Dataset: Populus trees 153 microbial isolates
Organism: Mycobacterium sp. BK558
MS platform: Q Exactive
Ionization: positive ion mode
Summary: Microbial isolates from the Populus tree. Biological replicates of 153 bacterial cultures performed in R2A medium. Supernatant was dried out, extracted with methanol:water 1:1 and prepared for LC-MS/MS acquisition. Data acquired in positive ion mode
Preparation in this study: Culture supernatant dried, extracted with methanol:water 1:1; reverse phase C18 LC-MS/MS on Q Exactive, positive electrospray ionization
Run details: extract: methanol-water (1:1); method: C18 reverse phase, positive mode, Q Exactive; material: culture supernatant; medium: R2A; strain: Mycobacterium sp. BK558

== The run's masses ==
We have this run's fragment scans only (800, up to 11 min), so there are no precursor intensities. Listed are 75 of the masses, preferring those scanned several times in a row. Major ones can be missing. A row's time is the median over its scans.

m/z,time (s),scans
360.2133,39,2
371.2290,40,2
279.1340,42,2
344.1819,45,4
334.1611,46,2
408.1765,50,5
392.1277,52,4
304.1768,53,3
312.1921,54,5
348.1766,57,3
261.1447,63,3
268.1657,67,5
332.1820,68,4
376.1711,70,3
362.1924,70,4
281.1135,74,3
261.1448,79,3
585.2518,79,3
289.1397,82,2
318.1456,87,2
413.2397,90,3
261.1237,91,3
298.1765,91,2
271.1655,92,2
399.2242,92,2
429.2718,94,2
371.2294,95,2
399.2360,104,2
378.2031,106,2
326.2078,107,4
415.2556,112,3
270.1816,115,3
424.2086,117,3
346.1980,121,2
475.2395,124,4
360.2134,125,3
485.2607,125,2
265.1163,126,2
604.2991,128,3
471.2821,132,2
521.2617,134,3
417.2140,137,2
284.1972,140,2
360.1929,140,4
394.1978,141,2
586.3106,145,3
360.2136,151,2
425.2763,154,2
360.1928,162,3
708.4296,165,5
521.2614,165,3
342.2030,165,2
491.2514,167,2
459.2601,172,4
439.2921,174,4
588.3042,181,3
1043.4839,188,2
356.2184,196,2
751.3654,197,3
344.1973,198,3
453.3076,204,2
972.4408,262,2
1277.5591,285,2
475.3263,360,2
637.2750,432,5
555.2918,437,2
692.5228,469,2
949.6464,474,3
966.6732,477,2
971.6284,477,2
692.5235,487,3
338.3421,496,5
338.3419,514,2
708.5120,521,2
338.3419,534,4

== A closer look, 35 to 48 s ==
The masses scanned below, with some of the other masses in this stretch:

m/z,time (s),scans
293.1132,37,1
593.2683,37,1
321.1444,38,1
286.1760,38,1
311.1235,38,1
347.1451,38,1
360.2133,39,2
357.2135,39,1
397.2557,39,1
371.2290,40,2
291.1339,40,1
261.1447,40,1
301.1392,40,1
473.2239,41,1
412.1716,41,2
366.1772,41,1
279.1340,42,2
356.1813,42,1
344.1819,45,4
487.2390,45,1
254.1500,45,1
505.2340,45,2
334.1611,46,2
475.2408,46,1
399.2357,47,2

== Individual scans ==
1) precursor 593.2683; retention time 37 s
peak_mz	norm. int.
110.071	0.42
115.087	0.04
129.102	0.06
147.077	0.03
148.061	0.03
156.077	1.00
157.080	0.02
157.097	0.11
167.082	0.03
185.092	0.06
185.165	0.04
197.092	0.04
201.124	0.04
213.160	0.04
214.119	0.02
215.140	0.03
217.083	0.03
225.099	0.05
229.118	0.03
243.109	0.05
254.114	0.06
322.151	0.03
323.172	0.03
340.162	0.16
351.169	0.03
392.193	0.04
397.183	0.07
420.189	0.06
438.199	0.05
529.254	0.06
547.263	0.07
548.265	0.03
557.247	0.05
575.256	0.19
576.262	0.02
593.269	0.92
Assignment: C25H37N8O9+; most likely C25H36N8O9 as [M+H]+. No structure assigned.
Fragment ions:
110.071 C5H8N3+
115.087 C5H11N2O+
156.077 C6H10N3O2+
157.097 C7H13N2O2+
185.092 C8H13N2O3+
197.092 C9H13N2O3+
213.160 C11H21N2O2+
225.099 C9H13N4O3+
243.109 C9H15N4O4+
254.114 C11H16N3O4+
340.162 C14H22N5O5+
397.183 C16H25N6O6+
420.189 C19H26N5O6+
438.199 C19H28N5O7+
529.254 C24H33N8O6+ (CH2O2 + H2O lost)
547.263 C24H35N8O7+ (CH2O2 lost)
557.247 C25H33N8O7+ (2 H2O lost)
575.256 C25H35N8O8+ (H2O lost)
593.269 C25H37N8O9+ precursor

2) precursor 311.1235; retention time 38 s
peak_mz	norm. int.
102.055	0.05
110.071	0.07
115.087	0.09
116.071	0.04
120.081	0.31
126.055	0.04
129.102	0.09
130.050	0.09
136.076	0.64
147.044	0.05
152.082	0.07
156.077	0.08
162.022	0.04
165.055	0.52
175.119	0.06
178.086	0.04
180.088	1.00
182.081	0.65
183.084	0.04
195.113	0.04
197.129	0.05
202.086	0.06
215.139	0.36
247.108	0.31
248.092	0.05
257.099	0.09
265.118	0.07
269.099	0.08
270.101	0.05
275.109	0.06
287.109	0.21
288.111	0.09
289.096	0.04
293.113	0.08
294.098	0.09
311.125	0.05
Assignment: [M+H]+ of C14H18N2O6, probably Glutamyltyrosine, NC(CCC(=O)NC(Cc1ccc(O)cc1)C(=O)O)C(=O)O. Likely class: Carboxylic acids and derivatives.
Fragment ions:
102.055 C4H8NO2+ (*CCC(N)C(=O)O)
115.087 C5H11N2O+
120.081 C8H10N+ phenylalanine immonium
130.050 C5H8NO3+ (*C(=O)CCC(N)C(=O)O)
136.076 C8H10NO+ tyrosine immonium
147.044 C9H7O2+
165.055 C9H9O3+ (*C(Cc1ccc(O)cc1)C(=O)O)
182.081 C9H12NO3+ (*NC(Cc1ccc(O)cc1)C(=O)O)
195.113 C10H15N2O2+
197.129 C10H17N2O2+
202.086 C12H12NO2+
247.108 C13H15N2O3+ (CH2O2 + H2O lost)
248.092 C13H14NO4+ (CH5NO2 lost)
265.118 C13H17N2O4+ (CH2O2 lost)
293.113 C14H17N2O5+ (H2O lost)
294.098 C14H16NO6+ (NH3 lost)
311.125 C14H19N2O6+ precursor
Structure candidates for C14H18N2O6 [M+H]+, most likely first:
Glutamyltyrosine, NC(CCC(=O)NC(Cc1ccc(O)cc1)C(=O)O)C(=O)O: 0.83
none of these: 0.17

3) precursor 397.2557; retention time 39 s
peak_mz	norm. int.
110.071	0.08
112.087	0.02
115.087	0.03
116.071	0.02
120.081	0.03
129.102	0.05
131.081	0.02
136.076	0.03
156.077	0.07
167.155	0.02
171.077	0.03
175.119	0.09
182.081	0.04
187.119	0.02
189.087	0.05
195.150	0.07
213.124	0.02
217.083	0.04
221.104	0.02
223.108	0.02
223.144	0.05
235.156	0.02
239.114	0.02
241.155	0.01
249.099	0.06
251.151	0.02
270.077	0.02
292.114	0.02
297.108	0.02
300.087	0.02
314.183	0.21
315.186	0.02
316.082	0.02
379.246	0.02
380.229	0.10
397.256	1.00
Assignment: C18H33N6O4+; most likely C18H32N6O4 as [M+H]+. No structure assigned.
Fragment ions:
110.071 C5H8N3+
112.087 C5H10N3+
115.087 C5H11N2O+
116.071 C5H10NO2+
120.081 C8H10N+
131.081 C5H11N2O2+
136.076 C8H10NO+
156.077 C6H10N3O2+
167.155 C10H19N2+
171.077 C7H11N2O3+
175.119 C6H15N4O2+
182.081 C9H12NO3+
187.119 C7H15N4O2+
189.087 C7H13N2O4+
195.150 C11H19N2O+
213.124 C10H17N2O3+
217.083 C9H9N6O+
221.104 C10H13N4O2+
223.108 C11H15N2O3+
223.144 C12H19N2O2+
235.156 C12H19N4O+
239.114 C10H15N4O3+
241.155 C12H21N2O3+
251.151 C12H19N4O2+
314.183 C13H24N5O4+ (C5H9N lost)
379.246 C18H31N6O3+ (H2O lost)
380.229 C18H30N5O4+ (NH3 lost)
397.256 C18H33N6O4+ precursor

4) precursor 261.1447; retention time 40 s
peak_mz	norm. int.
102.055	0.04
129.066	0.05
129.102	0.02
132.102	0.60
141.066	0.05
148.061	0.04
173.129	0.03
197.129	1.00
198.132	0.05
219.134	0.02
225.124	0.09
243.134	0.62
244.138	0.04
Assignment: Composition C11H21N2O5+; not identified further. Likely class: Carboxylic acids and derivatives.
Fragment ions:
129.066 C5H9N2O2+
132.102 C6H14NO2+
141.066 C6H9N2O2+
148.061 C5H10NO4+
197.129 C10H17N2O2+ (CH2O2 + H2O lost)
225.124 C11H17N2O3+ (2 H2O lost)
243.134 C11H19N2O4+ (H2O lost)

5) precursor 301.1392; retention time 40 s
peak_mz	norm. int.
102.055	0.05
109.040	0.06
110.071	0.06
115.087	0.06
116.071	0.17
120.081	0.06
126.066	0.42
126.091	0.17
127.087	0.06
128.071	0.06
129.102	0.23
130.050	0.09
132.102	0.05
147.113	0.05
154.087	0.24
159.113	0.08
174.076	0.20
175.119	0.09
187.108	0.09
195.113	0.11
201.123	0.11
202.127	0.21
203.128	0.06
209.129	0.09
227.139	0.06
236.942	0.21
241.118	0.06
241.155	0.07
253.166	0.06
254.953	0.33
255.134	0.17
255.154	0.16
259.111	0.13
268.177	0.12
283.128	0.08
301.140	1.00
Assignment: Precursor loses CH2O2 to 255.134, C2H4O2 to 241.118, C2H2O3 to 227.139. Small ions: 174.076 C7H12NO4+, 159.113 C7H15N2O2+, 154.087 C8H12NO2+, 147.113 C6H15N2O2+, 132.102 C6H14NO2+, 130.050 C5H8NO3+, 128.071 C6H10NO2+, 127.087 C6H11N2O+, 126.091 C7H12NO+, 126.066 C5H8N3O+, 120.081 C8H10N+, 116.071 C5H10NO2+, 115.087 C5H11N2O+, 110.071 C5H8N3+, 109.040 C5H5N2O+, 102.055 C4H8NO2+. No formula scored well. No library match.

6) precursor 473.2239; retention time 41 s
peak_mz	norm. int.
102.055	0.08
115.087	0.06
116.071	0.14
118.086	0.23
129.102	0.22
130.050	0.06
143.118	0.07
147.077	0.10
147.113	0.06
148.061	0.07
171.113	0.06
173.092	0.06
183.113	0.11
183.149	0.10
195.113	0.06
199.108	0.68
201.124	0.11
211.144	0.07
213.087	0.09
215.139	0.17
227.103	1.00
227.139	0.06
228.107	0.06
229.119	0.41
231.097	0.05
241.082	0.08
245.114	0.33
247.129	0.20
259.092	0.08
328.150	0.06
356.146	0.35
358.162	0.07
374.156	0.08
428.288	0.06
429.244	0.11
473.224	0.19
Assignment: C20H33N4O9+; most likely C20H32N4O9 as [M+H]+. No structure assigned.
Fragment ions:
102.055 C4H8NO2+
115.087 C5H11N2O+
116.071 C5H10NO2+
118.086 C5H12NO2+
130.050 C5H8NO3+
143.118 C7H15N2O+
147.077 C5H11N2O3+
147.113 C6H15N2O2+
148.061 C5H10NO4+
171.113 C8H15N2O2+
173.092 C7H13N2O3+
183.113 C9H15N2O2+
183.149 C10H19N2O+
195.113 C10H15N2O2+
199.108 C9H15N2O3+
201.124 C9H17N2O3+
211.144 C11H19N2O2+
213.087 C9H13N2O4+
215.139 C10H19N2O3+
227.103 C10H15N2O4+
227.139 C11H19N2O3+
229.119 C10H17N2O4+
231.097 C9H15N2O5+
241.082 C10H13N2O5+
245.114 C10H17N2O5+
247.129 C10H19N2O5+
259.092 C10H15N2O6+
328.150 C14H22N3O6+
356.146 C15H22N3O7+
358.162 C15H24N3O7+
374.156 C15H24N3O8+ (C5H9NO lost)
473.224 C20H33N4O9+ precursor

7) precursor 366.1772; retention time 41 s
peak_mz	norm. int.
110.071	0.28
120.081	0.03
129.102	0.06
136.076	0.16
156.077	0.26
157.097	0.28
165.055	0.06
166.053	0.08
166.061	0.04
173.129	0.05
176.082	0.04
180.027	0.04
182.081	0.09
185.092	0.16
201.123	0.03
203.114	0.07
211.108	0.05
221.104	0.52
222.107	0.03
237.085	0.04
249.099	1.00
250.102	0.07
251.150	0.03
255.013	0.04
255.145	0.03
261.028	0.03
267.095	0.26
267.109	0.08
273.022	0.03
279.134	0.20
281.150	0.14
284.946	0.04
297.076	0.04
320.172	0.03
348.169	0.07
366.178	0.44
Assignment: C16H24N5O5+; most likely C16H23N5O5 as [M+H]+. No structure assigned.
Fragment ions:
110.071 C5H8N3+
136.076 C8H10NO+
156.077 C6H10N3O2+
157.097 C7H13N2O2+
165.055 C9H9O3+
173.129 C8H17N2O2+
176.082 C9H10N3O+
182.081 C9H12NO3+
185.092 C8H13N2O3+
203.114 C7H15N4O3+
211.108 C10H15N2O3+
221.104 C10H13N4O2+
249.099 C11H13N4O3+
267.109 C11H15N4O4+ (C5H9NO lost)
279.134 C14H19N2O4+ (C2H5N3O lost)
281.150 C14H21N2O4+ (C2H3N3O lost)
366.178 C16H24N5O5+ precursor

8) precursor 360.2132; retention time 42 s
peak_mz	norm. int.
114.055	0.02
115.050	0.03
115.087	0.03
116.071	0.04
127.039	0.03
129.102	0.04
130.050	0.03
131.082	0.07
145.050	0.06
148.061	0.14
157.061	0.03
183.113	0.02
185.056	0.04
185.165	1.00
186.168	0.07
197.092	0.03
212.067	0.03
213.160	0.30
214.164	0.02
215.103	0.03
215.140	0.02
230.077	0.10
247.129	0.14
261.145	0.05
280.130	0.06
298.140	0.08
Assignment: C16H30N3O6+; most likely C16H29N3O6 as [M+H]+. No structure assigned. Likely class: Polypeptides.
Fragment ions:
116.071 C5H10NO2+
131.082 C5H11N2O2+
145.050 C6H9O4+
148.061 C5H10NO4+
185.165 C10H21N2O+
213.160 C11H21N2O2+
230.077 C8H12N3O5+
247.129 C10H19N2O5+
261.145 C11H21N2O5+ (C5H9NO lost)
280.130 C13H18N3O4+
298.140 C13H20N3O5+
Structure candidates for C16H29N3O6 [M+H]+, most likely first:
Leu-Val-Glu, CC(C)CC(N)C(=O)NC(C(=O)NC(CCC(=O)O)C(=O)O)C(C)C: 0.07
Ile-Val-Glu, CCC(C)C(N)C(=O)NC(C(=O)NC(CCC(=O)O)C(=O)O)C(C)C: 0.05
none of these: 0.88

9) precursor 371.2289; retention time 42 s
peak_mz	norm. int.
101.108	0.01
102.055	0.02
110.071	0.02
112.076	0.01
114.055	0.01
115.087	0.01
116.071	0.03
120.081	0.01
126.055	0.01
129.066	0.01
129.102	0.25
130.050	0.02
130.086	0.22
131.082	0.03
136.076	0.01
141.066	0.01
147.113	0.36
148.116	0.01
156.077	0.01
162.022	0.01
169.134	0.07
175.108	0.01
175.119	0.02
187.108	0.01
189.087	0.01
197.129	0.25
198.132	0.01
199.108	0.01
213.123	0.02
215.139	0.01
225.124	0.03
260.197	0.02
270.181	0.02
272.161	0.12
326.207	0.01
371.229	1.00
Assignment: C17H31N4O5+; most likely C17H30N4O5 as [M+H]+. No structure assigned.
Fragment ions:
102.055 C4H8NO2+
110.071 C5H8N3+
116.071 C5H10NO2+
130.050 C5H8NO3+
130.086 C6H12NO2+
131.082 C5H11N2O2+
147.113 C6H15N2O2+
169.134 C9H17N2O+
175.119 C6H15N4O2+
197.129 C10H17N2O2+
213.123 C10H17N2O3+
225.124 C11H17N2O3+
260.197 C12H26N3O3+
270.181 C13H24N3O3+
272.161 C12H22N3O4+ (C5H9NO lost)
371.229 C17H31N4O5+ precursor
Structure candidates for C17H30N4O5 [M+H]+, most likely first:
Pyroglutamylisoleucyllysine, CCC(C)C(NC(=O)C1CCC(=O)N1)C(=O)NC(CCCCN)C(=O)O: 0.24
PyroGlu-Leu-Lys, CC(C)CC(NC(=O)C1CCC(=O)N1)C(=O)NC(CCCCN)C(=O)O: 0.18
none of these: 0.58

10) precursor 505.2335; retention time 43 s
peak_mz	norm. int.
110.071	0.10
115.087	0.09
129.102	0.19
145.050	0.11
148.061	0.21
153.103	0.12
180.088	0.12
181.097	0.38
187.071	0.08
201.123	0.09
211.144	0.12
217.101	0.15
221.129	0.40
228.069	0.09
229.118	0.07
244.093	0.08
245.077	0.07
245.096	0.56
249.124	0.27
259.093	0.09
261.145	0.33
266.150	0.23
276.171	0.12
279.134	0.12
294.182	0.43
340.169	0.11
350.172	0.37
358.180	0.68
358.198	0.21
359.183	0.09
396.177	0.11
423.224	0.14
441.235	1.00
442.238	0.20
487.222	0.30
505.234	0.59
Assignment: C21H37N4O8S+; most likely C21H36N4O8S as [M+H]+. No structure assigned. Likely class: Polypeptides.
Fragment ions:
110.071 C5H8N3+
115.087 C5H11N2O+
145.050 C6H9O4+
148.061 C5H10NO4+
153.103 C8H13N2O+
181.097 C9H13N2O2+
187.071 C7H11N2O4+
201.123 C9H17N2O3+
211.144 C11H19N2O2+
221.129 C12H17N2O2+
228.069 C10H14NO3S+
229.118 C10H17N2O4+
244.093 C9H14N3O5+
245.077 C9H13N2O6+
249.124 C13H17N2O3+
259.093 C10H15N2O6+
261.145 C11H21N2O5+
266.150 C13H20N3O3+
276.171 C15H22N3O2+
279.134 C14H19N2O4+
294.182 C15H24N3O3+
340.169 C16H26N3O3S+
350.172 C17H24N3O5+
358.180 C16H28N3O4S+
358.198 C16H28N3O6+
396.177 C18H26N3O7+
423.224 C20H31N4O6+
441.235 C20H33N4O7+ (CH4OS lost)
487.222 C21H35N4O7S+ (H2O lost)
505.234 C21H37N4O8S+ precursor

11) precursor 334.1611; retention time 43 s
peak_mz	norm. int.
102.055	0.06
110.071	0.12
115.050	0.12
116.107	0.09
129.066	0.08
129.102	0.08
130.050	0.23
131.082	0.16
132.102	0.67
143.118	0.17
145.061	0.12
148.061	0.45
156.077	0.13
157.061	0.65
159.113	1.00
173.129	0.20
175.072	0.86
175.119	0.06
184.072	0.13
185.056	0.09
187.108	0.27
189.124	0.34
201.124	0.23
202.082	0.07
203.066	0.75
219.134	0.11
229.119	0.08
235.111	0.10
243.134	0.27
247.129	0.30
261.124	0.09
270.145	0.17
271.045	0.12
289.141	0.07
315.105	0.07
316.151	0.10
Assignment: C13H24N3O7+; most likely C13H23N3O7 as [M+H]+. No structure assigned.
Fragment ions:
102.055 C4H8NO2+
110.071 C5H8N3+
115.050 C4H7N2O2+
116.107 C6H14NO+
129.066 C5H9N2O2+
130.050 C5H8NO3+
131.082 C5H11N2O2+
132.102 C6H14NO2+
143.118 C7H15N2O+
145.061 C5H9N2O3+
148.061 C5H10NO4+
156.077 C6H10N3O2+
157.061 C6H9N2O3+
159.113 C7H15N2O2+
173.129 C8H17N2O2+
175.072 C6H11N2O4+
185.056 C7H9N2O4+
187.108 C8H15N2O3+
189.124 C8H17N2O3+
201.124 C9H17N2O3+
202.082 C7H12N3O4+
203.066 C7H11N2O5+
219.134 C9H19N2O4+
229.119 C10H17N2O4+
243.134 C11H19N2O4+ (C2H5NO3 lost)
247.129 C10H19N2O5+ (C3H5NO2 lost)
270.145 C12H20N3O4+ (CH2O2 + H2O lost)
316.151 C13H22N3O6+ (H2O lost)

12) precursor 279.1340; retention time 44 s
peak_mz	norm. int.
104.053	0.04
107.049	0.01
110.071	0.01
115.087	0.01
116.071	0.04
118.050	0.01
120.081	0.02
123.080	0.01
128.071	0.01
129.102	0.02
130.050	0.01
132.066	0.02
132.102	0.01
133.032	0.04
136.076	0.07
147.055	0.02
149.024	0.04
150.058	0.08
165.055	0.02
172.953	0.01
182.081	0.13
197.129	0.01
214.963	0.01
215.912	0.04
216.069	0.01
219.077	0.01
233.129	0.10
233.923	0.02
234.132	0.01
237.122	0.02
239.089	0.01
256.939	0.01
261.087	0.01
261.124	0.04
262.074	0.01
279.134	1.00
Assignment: C14H19N2O4+; most likely C14H18N2O4 as [M+H]+. No structure assigned.
Fragment ions:
107.049 C7H7O+
115.087 C5H11N2O+
116.071 C5H10NO2+
118.050 C4H8NO3+
120.081 C8H10N+
123.080 C8H11O+
128.071 C6H10NO2+
130.050 C5H8NO3+
132.066 C5H10NO3+
132.102 C6H14NO2+
136.076 C8H10NO+
147.055 C8H7N2O+
149.024 C8H5O3+
165.055 C9H9O3+
182.081 C9H12NO3+ (C5H7NO lost)
197.129 C10H17N2O2+ (C4H2O2 lost)
219.077 C11H11N2O3+ (C3H8O lost)
233.129 C13H17N2O2+ (CH2O2 lost)
261.124 C14H17N2O3+ (H2O lost)
279.134 C14H19N2O4+ precursor
Structure candidates for C14H18N2O4 [M+H]+, most likely first:
prolyltyrosine, O=C(O)C(Cc1ccc(O)cc1)NC(=O)C1CCCN1: 0.21
none of these: 0.79

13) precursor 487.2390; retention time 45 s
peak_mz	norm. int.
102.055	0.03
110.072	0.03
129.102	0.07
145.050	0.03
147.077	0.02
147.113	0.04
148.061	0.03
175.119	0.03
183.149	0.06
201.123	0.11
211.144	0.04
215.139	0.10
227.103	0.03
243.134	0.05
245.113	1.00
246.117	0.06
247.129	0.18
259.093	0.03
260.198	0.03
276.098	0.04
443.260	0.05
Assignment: C21H35N4O9+; most likely C21H34N4O9 as [M+H]+. No structure assigned.
Fragment ions:
183.149 C10H19N2O+
201.123 C9H17N2O3+
215.139 C10H19N2O3+
243.134 C11H19N2O4+
245.113 C10H17N2O5+
247.129 C10H19N2O5+

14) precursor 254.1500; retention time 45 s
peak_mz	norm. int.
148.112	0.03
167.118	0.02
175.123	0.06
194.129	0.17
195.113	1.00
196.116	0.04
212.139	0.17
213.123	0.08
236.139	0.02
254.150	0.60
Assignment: C12H20N3O3+; most likely C12H19N3O3 as [M+H]+. No structure assigned.
Fragment ions:
175.123 C11H15N2+ (CH5NO3 lost)
194.129 C10H16N3O+ (C2H4O2 lost)
195.113 C10H15N2O2+ (C2H5NO lost)
212.139 C10H18N3O2+ (C2H2O lost)
213.123 C10H17N2O3+ (C2H3N lost)
254.150 C12H20N3O3+ precursor
Structure candidates for C12H19N3O3 [M+H]+, most likely first:
CC(=O)NCCCC1NC(=O)C2CCCN2C1=O (in silico): 0.22
none of these: 0.78

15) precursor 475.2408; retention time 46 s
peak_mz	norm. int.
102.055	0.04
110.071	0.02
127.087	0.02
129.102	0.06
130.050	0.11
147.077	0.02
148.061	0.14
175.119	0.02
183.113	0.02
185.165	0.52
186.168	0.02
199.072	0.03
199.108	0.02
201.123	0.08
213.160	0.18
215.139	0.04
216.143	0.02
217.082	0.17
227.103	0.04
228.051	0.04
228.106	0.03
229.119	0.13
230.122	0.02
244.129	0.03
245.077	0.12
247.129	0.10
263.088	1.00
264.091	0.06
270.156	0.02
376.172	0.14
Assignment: C20H35N4O9+; most likely C20H34N4O9 as [M+H]+. No structure assigned. Likely class: Polypeptides.
Fragment ions:
102.055 C4H8NO2+
130.050 C5H8NO3+
148.061 C5H10NO4+
185.165 C10H21N2O+
201.123 C9H17N2O3+
213.160 C11H21N2O2+
215.139 C10H19N2O3+
217.082 C8H13N2O5+
229.119 C10H17N2O4+
245.077 C9H13N2O6+
247.129 C10H19N2O5+
263.088 C9H15N2O7+
376.172 C15H26N3O8+ (C5H9NO lost)

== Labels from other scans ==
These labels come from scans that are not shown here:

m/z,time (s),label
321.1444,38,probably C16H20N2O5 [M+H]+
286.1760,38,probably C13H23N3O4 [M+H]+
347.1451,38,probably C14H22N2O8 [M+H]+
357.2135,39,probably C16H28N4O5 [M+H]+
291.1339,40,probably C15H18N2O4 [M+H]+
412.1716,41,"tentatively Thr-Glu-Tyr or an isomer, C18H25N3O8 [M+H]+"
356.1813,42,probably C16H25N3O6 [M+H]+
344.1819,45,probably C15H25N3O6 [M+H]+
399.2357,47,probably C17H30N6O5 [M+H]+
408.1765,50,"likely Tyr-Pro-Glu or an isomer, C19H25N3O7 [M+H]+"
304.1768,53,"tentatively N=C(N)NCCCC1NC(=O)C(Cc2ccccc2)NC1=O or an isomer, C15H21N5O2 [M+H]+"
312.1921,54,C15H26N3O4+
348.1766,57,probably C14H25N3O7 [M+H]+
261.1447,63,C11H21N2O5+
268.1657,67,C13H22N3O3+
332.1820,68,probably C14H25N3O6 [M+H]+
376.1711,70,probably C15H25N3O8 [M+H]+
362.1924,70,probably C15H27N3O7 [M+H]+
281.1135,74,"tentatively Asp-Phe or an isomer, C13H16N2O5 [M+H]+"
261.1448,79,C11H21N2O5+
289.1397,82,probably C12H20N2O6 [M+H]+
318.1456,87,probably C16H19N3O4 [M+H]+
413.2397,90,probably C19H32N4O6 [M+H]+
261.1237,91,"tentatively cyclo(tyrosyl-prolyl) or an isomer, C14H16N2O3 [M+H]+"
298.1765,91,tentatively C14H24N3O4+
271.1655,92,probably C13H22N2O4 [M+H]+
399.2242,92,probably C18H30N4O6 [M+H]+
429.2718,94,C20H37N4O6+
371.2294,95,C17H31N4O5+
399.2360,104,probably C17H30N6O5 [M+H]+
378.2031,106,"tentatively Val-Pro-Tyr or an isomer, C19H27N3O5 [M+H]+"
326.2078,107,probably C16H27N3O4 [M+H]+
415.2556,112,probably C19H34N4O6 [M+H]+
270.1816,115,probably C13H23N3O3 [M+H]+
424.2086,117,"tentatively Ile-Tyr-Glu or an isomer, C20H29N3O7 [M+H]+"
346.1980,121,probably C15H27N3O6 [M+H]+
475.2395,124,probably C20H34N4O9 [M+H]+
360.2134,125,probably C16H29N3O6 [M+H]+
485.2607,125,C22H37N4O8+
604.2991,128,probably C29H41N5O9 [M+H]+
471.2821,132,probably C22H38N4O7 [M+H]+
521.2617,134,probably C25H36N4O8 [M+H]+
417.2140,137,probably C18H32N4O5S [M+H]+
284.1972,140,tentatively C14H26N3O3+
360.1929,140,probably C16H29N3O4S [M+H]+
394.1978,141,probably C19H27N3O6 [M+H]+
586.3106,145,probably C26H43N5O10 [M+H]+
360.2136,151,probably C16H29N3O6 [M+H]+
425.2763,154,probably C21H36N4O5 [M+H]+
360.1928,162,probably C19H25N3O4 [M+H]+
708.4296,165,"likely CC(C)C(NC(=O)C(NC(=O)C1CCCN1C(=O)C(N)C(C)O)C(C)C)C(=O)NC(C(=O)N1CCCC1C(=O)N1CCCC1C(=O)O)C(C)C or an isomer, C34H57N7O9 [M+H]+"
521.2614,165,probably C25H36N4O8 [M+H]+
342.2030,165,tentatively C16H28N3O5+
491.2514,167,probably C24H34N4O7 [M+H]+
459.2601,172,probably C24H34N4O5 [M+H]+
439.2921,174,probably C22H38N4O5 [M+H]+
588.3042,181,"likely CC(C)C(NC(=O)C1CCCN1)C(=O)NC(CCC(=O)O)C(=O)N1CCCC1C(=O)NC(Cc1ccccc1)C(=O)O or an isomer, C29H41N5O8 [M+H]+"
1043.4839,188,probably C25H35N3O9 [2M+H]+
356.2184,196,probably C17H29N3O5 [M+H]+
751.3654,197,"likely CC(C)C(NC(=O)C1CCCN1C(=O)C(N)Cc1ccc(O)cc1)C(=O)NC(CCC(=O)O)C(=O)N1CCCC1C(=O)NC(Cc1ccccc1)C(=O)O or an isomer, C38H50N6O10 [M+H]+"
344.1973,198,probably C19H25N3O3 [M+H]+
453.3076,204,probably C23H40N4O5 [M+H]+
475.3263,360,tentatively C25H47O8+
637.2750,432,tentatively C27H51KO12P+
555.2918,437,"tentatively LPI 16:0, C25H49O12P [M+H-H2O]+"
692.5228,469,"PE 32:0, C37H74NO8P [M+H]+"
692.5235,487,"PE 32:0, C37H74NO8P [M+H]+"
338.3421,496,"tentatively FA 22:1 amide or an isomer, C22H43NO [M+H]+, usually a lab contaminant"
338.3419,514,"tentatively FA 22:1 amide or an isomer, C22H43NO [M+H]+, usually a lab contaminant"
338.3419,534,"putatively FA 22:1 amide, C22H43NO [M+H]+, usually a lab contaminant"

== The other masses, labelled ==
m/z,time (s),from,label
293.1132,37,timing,probably [M+H-H2O]+ of the molecule that gives 311.1235 (likely Glutamyltyrosine)
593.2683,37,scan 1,probably C25H36N8O9 [M+H]+
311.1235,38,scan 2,"likely Glutamyltyrosine, C14H18N2O6 [M+H]+"
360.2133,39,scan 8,probably C16H29N3O6 [M+H]+
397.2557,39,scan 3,probably C18H32N6O4 [M+H]+
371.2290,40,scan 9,probably C17H30N4O5 [M+H]+
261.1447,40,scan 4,C11H21N2O5+
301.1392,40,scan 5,unknown
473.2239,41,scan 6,probably C20H32N4O9 [M+H]+
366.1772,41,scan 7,probably C16H23N5O5 [M+H]+
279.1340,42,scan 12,probably C14H18N2O4 [M+H]+
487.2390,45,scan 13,probably C21H34N4O9 [M+H]+
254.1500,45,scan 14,probably C12H19N3O3 [M+H]+
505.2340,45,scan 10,probably C21H36N4O8S [M+H]+
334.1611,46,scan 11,probably C13H23N3O7 [M+H]+
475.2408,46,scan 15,probably C20H34N4O9 [M+H]+
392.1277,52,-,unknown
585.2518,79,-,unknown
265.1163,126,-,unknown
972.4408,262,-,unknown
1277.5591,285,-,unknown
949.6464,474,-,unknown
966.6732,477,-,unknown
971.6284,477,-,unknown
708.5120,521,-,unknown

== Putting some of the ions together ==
- At 38 s, 2 masses probably come from one molecule, likely Glutamyltyrosine (C14H18N2O6): 311.1235 [M+H]+ and 293.1132 [M+H-H2O]+.